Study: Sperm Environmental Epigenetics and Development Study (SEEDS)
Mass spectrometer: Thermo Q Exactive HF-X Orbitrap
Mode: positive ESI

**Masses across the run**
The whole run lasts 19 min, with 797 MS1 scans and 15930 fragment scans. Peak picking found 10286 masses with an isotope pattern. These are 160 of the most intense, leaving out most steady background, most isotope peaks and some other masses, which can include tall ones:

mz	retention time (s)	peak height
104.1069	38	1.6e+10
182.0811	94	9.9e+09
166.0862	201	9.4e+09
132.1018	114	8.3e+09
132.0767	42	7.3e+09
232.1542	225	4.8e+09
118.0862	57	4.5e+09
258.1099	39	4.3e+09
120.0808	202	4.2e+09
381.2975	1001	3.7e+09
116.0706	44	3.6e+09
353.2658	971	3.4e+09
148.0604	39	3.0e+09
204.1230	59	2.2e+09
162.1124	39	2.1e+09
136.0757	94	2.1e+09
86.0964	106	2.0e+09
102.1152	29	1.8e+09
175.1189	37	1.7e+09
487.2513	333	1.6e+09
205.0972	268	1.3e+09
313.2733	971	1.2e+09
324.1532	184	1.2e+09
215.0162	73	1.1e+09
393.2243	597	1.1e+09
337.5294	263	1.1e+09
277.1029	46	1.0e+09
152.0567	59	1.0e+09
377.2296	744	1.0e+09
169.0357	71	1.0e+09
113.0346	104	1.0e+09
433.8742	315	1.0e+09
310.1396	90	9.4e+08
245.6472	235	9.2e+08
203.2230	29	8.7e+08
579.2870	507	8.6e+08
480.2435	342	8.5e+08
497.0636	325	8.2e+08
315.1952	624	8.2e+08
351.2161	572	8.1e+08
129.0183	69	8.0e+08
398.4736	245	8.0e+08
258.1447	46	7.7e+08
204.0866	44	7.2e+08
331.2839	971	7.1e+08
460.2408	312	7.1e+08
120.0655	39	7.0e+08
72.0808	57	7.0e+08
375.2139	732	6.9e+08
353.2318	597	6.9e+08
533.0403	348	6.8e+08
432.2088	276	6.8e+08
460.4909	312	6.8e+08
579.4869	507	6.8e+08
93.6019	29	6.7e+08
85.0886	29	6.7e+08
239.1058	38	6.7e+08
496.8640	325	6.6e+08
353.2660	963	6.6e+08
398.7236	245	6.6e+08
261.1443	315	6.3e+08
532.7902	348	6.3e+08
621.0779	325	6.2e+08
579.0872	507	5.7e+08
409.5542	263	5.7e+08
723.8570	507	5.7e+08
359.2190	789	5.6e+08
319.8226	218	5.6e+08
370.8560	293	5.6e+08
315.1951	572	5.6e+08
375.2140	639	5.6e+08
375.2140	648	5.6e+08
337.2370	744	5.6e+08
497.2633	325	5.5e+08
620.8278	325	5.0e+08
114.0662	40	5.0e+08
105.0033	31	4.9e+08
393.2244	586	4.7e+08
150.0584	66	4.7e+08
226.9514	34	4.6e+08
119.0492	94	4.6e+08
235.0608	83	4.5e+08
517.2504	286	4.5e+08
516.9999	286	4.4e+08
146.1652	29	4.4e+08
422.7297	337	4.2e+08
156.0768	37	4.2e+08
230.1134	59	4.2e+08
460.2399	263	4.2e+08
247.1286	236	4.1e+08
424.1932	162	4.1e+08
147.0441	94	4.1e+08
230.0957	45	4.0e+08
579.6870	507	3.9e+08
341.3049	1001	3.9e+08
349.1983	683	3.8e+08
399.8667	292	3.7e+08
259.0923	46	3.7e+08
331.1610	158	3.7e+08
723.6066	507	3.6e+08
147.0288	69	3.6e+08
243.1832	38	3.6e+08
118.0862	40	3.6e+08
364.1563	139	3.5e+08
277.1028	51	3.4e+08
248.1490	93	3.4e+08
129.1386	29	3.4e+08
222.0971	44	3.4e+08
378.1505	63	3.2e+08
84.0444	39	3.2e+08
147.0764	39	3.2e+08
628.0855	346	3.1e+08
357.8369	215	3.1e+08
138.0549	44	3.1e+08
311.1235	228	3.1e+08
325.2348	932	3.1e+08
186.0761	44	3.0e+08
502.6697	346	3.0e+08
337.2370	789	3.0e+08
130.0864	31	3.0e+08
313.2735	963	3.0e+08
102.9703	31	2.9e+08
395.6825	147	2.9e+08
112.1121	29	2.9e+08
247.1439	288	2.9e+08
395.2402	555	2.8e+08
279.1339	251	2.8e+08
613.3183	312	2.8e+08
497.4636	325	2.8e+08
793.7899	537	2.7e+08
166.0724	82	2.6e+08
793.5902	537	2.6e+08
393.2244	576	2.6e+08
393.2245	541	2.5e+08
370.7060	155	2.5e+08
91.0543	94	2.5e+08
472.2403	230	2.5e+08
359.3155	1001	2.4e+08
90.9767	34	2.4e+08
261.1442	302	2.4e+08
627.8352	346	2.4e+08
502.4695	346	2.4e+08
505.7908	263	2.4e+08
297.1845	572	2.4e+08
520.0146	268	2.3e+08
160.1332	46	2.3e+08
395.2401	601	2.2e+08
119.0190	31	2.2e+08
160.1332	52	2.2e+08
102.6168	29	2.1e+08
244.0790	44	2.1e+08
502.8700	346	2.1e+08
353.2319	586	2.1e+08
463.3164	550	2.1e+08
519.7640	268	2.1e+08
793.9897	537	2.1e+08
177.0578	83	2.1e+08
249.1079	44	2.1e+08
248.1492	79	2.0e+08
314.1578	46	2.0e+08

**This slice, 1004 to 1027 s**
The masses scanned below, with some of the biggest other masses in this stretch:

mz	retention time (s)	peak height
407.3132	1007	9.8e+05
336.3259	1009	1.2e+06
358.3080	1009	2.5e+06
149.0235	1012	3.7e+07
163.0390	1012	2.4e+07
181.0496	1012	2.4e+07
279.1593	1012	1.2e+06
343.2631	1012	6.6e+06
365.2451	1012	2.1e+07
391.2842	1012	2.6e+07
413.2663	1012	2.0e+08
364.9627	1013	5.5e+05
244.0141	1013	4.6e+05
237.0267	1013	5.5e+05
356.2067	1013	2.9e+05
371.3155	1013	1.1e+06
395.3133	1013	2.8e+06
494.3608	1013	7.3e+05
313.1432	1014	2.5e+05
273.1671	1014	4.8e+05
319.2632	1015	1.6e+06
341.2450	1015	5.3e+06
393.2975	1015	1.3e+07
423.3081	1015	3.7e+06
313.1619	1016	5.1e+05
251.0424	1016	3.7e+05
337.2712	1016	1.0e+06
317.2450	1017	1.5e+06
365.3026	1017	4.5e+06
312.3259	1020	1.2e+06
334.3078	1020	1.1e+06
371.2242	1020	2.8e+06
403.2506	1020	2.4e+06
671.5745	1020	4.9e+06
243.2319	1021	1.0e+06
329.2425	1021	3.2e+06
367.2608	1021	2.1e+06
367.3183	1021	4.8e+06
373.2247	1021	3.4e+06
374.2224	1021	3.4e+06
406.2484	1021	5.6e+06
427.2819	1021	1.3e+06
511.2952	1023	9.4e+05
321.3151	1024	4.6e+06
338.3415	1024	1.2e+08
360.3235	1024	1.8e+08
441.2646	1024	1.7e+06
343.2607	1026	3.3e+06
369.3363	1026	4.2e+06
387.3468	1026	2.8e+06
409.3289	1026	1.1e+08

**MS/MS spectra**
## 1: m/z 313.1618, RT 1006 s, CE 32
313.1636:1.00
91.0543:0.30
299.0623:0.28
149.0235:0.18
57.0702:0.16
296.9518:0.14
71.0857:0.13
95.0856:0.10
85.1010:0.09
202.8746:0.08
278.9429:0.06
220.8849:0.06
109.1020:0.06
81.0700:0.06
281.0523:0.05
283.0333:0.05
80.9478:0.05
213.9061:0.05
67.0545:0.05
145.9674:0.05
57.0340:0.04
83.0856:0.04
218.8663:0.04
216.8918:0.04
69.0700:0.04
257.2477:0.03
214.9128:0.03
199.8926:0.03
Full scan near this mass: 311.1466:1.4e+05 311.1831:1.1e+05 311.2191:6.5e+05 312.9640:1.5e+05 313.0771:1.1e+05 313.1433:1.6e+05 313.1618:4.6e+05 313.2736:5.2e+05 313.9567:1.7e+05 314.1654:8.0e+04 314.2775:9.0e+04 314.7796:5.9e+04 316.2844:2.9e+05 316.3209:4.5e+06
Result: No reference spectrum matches. Formula: undetermined. Fragments with one fitting formula: 95.0856 C7H11+, 91.0543 C7H7+, 85.1010 C6H13+, 83.0856 C6H11+, 81.0700 C6H9+, 71.0857 C5H11+, 69.0700 C5H9+, 67.0545 C5H7+, 57.0702 C4H9+, 57.0340 C3H5O+. Often a marker: 91.0543 (benzyl or tropylium); isomers are possible. The spectrum may be mixed.

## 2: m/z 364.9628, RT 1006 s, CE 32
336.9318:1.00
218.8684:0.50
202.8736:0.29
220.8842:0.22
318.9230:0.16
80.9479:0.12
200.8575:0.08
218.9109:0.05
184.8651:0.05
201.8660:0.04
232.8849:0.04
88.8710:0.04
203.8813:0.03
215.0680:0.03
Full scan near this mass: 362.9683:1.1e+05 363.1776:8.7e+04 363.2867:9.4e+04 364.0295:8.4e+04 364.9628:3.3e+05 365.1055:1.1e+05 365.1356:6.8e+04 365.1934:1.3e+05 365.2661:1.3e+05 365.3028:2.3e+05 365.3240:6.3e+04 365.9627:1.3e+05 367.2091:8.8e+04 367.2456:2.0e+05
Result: Likely inorganic or metal-containing ion. Confidence 0.80. The spectrum may be mixed.

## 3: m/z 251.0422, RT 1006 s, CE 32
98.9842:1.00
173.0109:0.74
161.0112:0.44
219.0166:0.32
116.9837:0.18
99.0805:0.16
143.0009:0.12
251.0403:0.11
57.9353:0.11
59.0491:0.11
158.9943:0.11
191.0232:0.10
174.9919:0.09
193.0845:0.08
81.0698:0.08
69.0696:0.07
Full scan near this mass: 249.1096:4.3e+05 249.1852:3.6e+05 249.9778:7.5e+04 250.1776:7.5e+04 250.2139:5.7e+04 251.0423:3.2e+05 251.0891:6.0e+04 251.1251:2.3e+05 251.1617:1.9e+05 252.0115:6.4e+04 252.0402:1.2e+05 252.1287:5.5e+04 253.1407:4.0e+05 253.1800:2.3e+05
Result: Likely metal adduct ion. Confidence 0.53. The spectrum may be mixed.

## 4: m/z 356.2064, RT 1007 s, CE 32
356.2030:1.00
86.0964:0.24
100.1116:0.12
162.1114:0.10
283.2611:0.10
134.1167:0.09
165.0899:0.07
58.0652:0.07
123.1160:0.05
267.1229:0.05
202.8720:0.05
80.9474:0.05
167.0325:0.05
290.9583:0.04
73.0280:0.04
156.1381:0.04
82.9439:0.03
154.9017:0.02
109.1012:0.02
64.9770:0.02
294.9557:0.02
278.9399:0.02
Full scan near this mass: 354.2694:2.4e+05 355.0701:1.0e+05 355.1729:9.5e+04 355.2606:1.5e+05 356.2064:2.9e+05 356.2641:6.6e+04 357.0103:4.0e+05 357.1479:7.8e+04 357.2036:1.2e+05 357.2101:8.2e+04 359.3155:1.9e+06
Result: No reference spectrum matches. Formula: undetermined. Fragments with one fitting formula: 156.1381 C9H18NO+, 109.1012 C8H13+, 100.1116 C6H14N+, 86.0964 C5H12N+, 73.0280 C3H5O2+, 58.0652 C3H8N+. Often a marker: 86.0964 (leucine or isoleucine immonium); isomers are possible.

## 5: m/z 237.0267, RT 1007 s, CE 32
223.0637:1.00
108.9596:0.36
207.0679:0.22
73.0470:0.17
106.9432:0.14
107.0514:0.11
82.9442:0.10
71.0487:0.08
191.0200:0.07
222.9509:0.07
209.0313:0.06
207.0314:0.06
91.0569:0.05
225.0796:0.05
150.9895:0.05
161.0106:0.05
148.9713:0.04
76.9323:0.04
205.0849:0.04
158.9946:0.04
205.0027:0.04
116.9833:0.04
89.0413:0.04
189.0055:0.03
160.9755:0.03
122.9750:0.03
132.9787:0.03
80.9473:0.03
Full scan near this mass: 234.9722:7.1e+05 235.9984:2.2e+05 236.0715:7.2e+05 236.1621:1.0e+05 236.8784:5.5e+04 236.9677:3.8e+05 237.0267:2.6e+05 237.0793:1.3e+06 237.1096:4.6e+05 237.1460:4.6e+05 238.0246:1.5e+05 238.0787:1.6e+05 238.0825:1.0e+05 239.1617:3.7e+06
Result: Likely siloxane background ion. Confidence 0.95. The spectrum may be mixed.

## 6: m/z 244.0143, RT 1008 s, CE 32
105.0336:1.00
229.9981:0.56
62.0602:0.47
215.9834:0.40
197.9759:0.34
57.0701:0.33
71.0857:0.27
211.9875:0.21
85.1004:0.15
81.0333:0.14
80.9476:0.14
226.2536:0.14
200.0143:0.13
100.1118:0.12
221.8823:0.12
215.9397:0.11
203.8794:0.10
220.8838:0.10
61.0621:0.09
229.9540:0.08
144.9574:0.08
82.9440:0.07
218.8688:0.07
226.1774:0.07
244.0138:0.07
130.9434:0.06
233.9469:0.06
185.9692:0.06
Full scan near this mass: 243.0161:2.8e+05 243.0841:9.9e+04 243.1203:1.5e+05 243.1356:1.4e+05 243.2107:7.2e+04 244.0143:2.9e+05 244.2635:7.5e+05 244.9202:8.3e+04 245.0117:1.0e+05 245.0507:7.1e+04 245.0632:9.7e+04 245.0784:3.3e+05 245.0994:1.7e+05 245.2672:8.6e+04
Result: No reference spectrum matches. Formula: undetermined. Neutral losses: C2H4 to 215.9834. Fragments with one fitting formula: 62.0602 C2H8NO+. The spectrum may be mixed.

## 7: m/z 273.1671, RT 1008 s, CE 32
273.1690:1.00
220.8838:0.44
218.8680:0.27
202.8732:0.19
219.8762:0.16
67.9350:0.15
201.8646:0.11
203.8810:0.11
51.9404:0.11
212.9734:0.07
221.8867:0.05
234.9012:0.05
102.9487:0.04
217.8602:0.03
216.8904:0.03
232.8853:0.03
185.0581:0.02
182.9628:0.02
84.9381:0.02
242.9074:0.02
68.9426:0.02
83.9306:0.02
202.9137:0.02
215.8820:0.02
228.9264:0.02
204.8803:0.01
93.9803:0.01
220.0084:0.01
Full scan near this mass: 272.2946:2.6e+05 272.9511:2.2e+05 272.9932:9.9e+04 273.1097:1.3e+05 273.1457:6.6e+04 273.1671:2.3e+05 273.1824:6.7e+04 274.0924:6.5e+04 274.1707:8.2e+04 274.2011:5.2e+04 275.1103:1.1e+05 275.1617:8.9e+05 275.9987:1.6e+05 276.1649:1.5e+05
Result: Likely inorganic or metal-containing ion. Confidence 0.80. The spectrum may be mixed.

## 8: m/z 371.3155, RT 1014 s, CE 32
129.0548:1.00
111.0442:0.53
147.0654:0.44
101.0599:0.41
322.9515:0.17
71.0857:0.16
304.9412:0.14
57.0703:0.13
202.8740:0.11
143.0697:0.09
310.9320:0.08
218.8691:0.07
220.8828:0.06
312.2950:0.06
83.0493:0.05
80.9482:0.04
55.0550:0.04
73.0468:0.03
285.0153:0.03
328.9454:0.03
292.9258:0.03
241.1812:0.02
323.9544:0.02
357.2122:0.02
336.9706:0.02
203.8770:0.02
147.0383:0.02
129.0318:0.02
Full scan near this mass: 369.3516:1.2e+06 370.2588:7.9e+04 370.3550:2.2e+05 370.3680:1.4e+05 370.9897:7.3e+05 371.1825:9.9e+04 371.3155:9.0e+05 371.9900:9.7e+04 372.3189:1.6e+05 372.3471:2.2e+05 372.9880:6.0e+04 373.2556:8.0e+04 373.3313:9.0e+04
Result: [M+H]+ of C22H42O4, probably Di(2-ethylhexyl) adipate, CCCCC(CC)COC(=O)CCCCC(=O)OCC(CC)CCCC. Confidence 0.85. Likely class: Fatty Acyls. The spectrum may be mixed.
Structure candidates for C22H42O4 [M+H]+, most likely first: Di(2-ethylhexyl) adipate, CCCCC(CC)COC(=O)CCCCC(=O)OCC(CC)CCCC 0.85; none of these 0.15
Peaks: m/z 55.0550 C4H7+; m/z 57.0703 C4H9+ (piece *CCCC); m/z 71.0857 C5H11+; m/z 83.0493 C5H7O+; m/z 101.0599 C5H9O2+; m/z 111.0442 C6H7O2+; m/z 129.0548 C6H9O3+; m/z 143.0697 C7H11O3+; m/z 147.0654 C6H11O4+

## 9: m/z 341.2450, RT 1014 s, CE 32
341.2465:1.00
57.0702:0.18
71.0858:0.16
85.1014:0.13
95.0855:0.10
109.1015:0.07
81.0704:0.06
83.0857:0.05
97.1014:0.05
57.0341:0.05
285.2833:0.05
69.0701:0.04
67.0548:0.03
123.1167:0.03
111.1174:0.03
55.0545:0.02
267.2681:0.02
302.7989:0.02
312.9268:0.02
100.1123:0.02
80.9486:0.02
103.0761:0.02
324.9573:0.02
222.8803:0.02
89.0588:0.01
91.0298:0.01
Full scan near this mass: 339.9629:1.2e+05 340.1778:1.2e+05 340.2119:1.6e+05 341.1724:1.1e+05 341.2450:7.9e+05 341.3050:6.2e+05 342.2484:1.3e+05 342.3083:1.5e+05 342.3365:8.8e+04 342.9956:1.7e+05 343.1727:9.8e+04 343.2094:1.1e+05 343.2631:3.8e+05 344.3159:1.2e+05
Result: Composition C21H34NaO2+; not identified further. Another ion of the same compound would help confirm this. Confidence 0.94.
Peaks: m/z 55.0545 C4H7+; m/z 57.0341 C3H5O+; m/z 57.0702 C4H9+; m/z 67.0548 C5H7+; m/z 69.0701 C5H9+; m/z 71.0858 C5H11+; m/z 81.0704 C6H9+; m/z 83.0857 C6H11+; m/z 85.1014 C6H13+; m/z 95.0855 C7H11+; m/z 97.1014 C7H13+; m/z 103.0761 C5H11O2+; m/z 109.1015 C8H13+; m/z 111.1174 C8H15+; m/z 123.1167 C9H15+; m/z 341.2465 precursor

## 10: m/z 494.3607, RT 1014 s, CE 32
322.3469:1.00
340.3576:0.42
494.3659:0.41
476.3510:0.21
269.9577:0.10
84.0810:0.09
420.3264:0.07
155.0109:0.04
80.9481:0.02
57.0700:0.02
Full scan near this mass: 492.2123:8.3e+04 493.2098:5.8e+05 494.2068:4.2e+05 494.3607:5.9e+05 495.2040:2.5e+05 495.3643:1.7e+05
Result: Tentative: LPE O-20:1 (C25H52NO6P, [M+H]+).
Peaks: m/z 84.0810 C5H10N+; m/z 155.0109 C3H8O5P+; m/z 322.3469 C22H44N+; m/z 340.3576 C22H46NO+; m/z 494.3659 precursor

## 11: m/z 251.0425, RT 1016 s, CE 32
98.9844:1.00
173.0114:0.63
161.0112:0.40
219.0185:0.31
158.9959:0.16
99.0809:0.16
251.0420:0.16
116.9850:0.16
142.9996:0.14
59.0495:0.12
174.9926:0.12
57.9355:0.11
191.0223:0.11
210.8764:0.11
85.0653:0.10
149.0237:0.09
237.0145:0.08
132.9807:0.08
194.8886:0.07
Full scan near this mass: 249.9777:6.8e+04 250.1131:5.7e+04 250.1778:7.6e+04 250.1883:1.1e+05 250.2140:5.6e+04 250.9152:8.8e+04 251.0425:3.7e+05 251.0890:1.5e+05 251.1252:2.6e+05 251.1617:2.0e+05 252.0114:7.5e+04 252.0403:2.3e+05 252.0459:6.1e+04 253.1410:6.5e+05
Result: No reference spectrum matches. Tentative formulas, best first: C7H12N2O6P+, score 0.21. Fragments with one fitting formula: 99.0809 C6H11O+, 85.0653 C5H9O+, 59.0495 C3H7O+. The spectrum may be mixed.

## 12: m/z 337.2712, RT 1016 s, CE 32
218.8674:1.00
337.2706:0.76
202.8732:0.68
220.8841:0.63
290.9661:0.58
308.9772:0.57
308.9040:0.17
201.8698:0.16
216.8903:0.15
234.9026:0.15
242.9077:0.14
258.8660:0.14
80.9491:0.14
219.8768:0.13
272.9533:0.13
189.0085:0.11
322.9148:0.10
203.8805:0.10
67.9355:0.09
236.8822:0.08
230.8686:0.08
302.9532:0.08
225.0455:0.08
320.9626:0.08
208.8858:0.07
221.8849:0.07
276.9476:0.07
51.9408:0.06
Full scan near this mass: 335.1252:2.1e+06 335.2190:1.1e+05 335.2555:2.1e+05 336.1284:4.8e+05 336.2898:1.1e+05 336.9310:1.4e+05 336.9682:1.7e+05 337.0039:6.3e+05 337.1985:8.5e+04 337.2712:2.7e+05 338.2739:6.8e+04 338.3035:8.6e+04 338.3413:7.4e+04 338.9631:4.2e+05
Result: Composition C19H38NaO3+; not identified further. Possibly formed in the source. Some main peaks are unassigned, so the spectrum may be mixed. The spectrum may be mixed.

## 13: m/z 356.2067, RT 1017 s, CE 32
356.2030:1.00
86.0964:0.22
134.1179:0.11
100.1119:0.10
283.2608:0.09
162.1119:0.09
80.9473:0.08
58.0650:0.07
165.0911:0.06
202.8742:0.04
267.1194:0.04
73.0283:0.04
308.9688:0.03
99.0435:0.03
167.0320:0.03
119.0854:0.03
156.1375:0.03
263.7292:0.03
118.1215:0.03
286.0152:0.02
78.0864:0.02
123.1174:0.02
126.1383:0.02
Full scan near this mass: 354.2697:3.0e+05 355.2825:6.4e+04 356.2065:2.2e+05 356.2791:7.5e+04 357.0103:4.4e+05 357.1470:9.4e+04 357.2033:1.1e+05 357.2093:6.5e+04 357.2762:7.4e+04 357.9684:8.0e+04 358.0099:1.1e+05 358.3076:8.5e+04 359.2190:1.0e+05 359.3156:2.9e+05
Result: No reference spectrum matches. Tentative formulas, best first: C18H30NO6+, score 0.45. Fragments with one fitting formula: 134.1179 C6H16NO2+, 123.1174 C9H15+, 119.0854 C9H11+, 100.1119 C6H14N+, 86.0964 C5H12N+, 73.0283 C3H5O2+, 58.0650 C3H8N+. Often a marker: 86.0964 (leucine or isoleucine immonium); isomers are possible.

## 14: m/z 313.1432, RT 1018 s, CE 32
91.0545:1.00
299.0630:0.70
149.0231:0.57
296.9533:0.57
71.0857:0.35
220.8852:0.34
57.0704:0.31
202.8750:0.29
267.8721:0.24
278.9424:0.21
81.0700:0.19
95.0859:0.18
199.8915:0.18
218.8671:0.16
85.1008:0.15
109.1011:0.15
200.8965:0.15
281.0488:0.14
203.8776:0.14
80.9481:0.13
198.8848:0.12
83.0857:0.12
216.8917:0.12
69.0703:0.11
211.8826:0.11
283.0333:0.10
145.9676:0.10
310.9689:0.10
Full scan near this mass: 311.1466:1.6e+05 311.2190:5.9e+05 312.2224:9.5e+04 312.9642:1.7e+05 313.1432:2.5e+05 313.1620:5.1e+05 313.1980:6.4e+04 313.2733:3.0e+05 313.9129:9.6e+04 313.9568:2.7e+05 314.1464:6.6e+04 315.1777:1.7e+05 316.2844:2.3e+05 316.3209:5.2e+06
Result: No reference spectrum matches. Formula: undetermined. Fragments with one fitting formula: 109.1011 C8H13+, 95.0859 C7H11+, 91.0545 C7H7+, 85.1008 C6H13+, 83.0857 C6H11+, 81.0700 C6H9+, 71.0857 C5H11+, 69.0703 C5H9+, 57.0704 C4H9+. Often a marker: 91.0545 (benzyl or tropylium); isomers are possible. The spectrum may be mixed.

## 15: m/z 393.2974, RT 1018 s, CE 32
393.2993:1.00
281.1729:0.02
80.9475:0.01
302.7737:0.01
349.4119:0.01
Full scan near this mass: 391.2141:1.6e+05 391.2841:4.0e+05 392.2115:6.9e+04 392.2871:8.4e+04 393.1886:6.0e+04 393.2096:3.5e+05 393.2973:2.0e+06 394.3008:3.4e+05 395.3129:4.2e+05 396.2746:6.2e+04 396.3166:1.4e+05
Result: [M+Na]+ of C22H42O4; a weak lead is Di(2-ethylhexyl) adipate, CCCCC(CC)COC(=O)CCCCC(=O)OCC(CC)CCCC or something close to it.

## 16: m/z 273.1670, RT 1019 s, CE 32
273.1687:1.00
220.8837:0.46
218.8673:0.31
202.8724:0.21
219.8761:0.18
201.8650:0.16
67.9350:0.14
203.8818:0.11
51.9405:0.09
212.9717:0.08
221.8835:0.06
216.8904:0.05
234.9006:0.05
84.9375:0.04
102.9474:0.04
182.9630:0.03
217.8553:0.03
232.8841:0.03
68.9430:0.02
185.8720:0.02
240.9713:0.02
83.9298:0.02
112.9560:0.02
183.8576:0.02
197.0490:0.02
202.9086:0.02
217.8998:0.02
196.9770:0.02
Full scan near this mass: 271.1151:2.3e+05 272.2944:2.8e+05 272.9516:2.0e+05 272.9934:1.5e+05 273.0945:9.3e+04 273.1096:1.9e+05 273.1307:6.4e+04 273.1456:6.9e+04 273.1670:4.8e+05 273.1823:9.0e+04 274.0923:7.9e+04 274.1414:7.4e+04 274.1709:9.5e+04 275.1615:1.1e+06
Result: Likely inorganic or metal-containing ion. Confidence 0.80. The spectrum may be mixed.

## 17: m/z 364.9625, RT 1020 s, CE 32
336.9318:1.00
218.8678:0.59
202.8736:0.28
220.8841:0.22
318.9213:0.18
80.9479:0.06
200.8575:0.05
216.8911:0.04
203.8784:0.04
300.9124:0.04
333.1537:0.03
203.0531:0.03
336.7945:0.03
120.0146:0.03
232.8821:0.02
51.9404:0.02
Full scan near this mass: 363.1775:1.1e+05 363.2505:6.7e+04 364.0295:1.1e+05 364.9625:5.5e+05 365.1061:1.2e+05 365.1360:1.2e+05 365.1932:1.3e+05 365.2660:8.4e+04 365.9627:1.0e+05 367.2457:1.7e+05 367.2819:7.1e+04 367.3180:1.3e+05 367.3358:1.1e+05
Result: Likely inorganic or metal-containing ion. Confidence 0.80.

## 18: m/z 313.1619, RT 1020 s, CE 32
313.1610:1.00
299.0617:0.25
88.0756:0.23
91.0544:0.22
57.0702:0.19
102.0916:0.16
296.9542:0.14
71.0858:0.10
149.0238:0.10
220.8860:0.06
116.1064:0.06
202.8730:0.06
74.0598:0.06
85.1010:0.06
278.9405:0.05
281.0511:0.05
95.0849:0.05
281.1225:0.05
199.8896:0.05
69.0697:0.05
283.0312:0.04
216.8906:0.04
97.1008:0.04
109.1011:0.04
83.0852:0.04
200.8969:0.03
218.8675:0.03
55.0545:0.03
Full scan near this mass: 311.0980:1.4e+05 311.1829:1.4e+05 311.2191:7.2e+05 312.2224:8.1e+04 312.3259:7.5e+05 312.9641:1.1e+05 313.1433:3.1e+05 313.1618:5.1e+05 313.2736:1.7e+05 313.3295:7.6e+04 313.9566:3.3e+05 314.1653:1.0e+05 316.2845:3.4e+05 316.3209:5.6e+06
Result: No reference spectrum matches. Formula: undetermined. Fragments with one fitting formula: 109.1011 C8H13+, 102.0916 C5H12NO+, 97.1008 C7H13+, 91.0544 C7H7+, 88.0756 C4H10NO+, 85.1010 C6H13+, 83.0852 C6H11+, 74.0598 C3H8NO+, 71.0858 C5H11+, 69.0697 C5H9+, 57.0702 C4H9+, 55.0545 C4H7+. Often a marker: 91.0544 (benzyl or tropylium); isomers are possible. The spectrum may be mixed.

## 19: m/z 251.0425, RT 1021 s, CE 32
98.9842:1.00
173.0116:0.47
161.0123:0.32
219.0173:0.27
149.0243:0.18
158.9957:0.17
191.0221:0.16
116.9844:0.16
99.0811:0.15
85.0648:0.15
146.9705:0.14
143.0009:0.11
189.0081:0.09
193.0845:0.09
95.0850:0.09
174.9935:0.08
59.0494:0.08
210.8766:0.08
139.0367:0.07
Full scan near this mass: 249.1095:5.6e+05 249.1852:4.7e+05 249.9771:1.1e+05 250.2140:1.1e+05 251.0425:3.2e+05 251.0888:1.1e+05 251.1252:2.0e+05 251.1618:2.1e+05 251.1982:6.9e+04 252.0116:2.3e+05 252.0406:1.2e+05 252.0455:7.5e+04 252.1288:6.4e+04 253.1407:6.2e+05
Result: Likely metal adduct ion. Confidence 0.53. The spectrum may be mixed.

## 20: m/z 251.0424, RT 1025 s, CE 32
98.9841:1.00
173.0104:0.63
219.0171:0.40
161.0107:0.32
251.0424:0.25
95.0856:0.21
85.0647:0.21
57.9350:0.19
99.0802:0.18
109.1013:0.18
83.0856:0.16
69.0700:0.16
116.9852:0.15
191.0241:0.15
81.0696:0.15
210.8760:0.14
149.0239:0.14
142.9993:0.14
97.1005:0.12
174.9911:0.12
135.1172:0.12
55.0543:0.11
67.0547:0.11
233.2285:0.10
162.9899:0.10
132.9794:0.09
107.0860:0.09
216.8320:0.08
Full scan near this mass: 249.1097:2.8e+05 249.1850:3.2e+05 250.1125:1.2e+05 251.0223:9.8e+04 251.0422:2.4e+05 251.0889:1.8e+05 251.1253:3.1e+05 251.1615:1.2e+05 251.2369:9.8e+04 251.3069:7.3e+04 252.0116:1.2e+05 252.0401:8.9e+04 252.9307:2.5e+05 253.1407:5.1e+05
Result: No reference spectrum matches. Formula: undetermined. Neutral losses: CH4O to 219.0171. Fragments with one fitting formula: 99.0802 C6H11O+, 85.0647 C5H9O+, 69.0700 C5H9+, 67.0547 C5H7+, 55.0543 C4H7+. The spectrum may be mixed.

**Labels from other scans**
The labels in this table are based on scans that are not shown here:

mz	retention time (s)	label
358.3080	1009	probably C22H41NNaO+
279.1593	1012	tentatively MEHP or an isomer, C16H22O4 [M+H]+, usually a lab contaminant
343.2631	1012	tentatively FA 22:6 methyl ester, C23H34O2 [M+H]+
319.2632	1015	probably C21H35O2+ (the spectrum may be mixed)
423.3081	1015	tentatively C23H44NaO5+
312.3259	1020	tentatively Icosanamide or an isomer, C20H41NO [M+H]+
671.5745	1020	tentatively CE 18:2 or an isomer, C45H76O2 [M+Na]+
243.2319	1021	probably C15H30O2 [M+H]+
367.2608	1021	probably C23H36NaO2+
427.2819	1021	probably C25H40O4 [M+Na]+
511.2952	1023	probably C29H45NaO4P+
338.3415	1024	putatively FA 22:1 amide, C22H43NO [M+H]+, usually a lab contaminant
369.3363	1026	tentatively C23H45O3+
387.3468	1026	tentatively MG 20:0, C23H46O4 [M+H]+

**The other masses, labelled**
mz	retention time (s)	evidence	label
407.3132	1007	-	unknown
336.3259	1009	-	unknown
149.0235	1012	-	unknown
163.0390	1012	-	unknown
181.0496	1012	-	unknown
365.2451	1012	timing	probably [M+Na]+ of the molecule that gives 343.2631 (tentatively FA 22:6 methyl ester)
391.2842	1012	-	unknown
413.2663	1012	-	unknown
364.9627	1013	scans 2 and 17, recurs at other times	probably an inorganic or metal-containing ion (perhaps background, or a peak's tail)
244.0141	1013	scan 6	unknown
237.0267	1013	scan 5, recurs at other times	probably a siloxane background ion (perhaps background, or a peak's tail)
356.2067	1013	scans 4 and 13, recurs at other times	unknown (perhaps background, or a peak's tail)
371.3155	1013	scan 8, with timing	probably [M+H]+ of the molecule that gives 393.2975 (tentatively Di(2-ethylhexyl) adipate or an isomer), usually a lab contaminant
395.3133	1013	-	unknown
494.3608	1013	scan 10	tentatively LPE O-20:1 or an isomer, C25H52NO6P [M+H]+
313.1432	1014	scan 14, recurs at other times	unknown (perhaps background, or a peak's tail)
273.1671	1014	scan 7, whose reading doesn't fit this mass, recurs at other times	unknown (perhaps background, or a peak's tail)
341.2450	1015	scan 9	probably C21H34NaO2+
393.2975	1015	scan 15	tentatively Di(2-ethylhexyl) adipate or an isomer, C22H42O4 [M+Na]+, usually a lab contaminant
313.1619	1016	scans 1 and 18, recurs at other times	unknown (perhaps background, or a peak's tail)
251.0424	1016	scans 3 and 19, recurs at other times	probably a metal adduct ion (perhaps background, or a peak's tail)
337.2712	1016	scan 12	probably C19H38NaO3+ (the spectrum may be mixed)
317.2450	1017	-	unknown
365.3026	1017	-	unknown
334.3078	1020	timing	probably [M+Na]+ of the molecule that gives 312.3259 (tentatively Icosanamide or an isomer)
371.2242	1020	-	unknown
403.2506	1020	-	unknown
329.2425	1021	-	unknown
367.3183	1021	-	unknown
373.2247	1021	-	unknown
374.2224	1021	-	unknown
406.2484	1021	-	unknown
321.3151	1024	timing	probably [M+H-NH3]+ of the molecule that gives 338.3415 (putatively FA 22:1 amide), usually a lab contaminant
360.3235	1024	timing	probably [M+Na]+ of the molecule that gives 338.3415 (putatively FA 22:1 amide), usually a lab contaminant
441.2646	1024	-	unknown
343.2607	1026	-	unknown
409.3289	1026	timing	probably [M+Na]+ of the molecule that gives 387.3468 (tentatively MG 20:0)

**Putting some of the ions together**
- At 1012 s, 2 masses probably come from one molecule, tentatively FA 22:6 methyl ester (C23H34O2): 343.2631 [M+H]+ and 365.2451 [M+Na]+.
- At 1015 s, 2 masses probably come from one molecule, tentatively Di(2-ethylhexyl) adipate or an isomer (C22H42O4), usually a lab contaminant: 393.2975 [M+Na]+ and 371.3155 [M+H]+.
- At 1020 s, 2 masses probably come from one molecule, tentatively Icosanamide or an isomer (C20H41NO): 312.3259 [M+H]+ and 334.3078 [M+Na]+.
- At 1024 s, 3 masses probably come from one molecule, putatively FA 22:1 amide (C22H43NO), usually a lab contaminant: 338.3415 [M+H]+, 360.3235 [M+Na]+ and 321.3151 [M+H-NH3]+.
- At 1026 s, 2 masses probably come from one molecule, tentatively MG 20:0 (C23H46O4): 387.3468 [M+H]+ and 409.3289 [M+Na]+.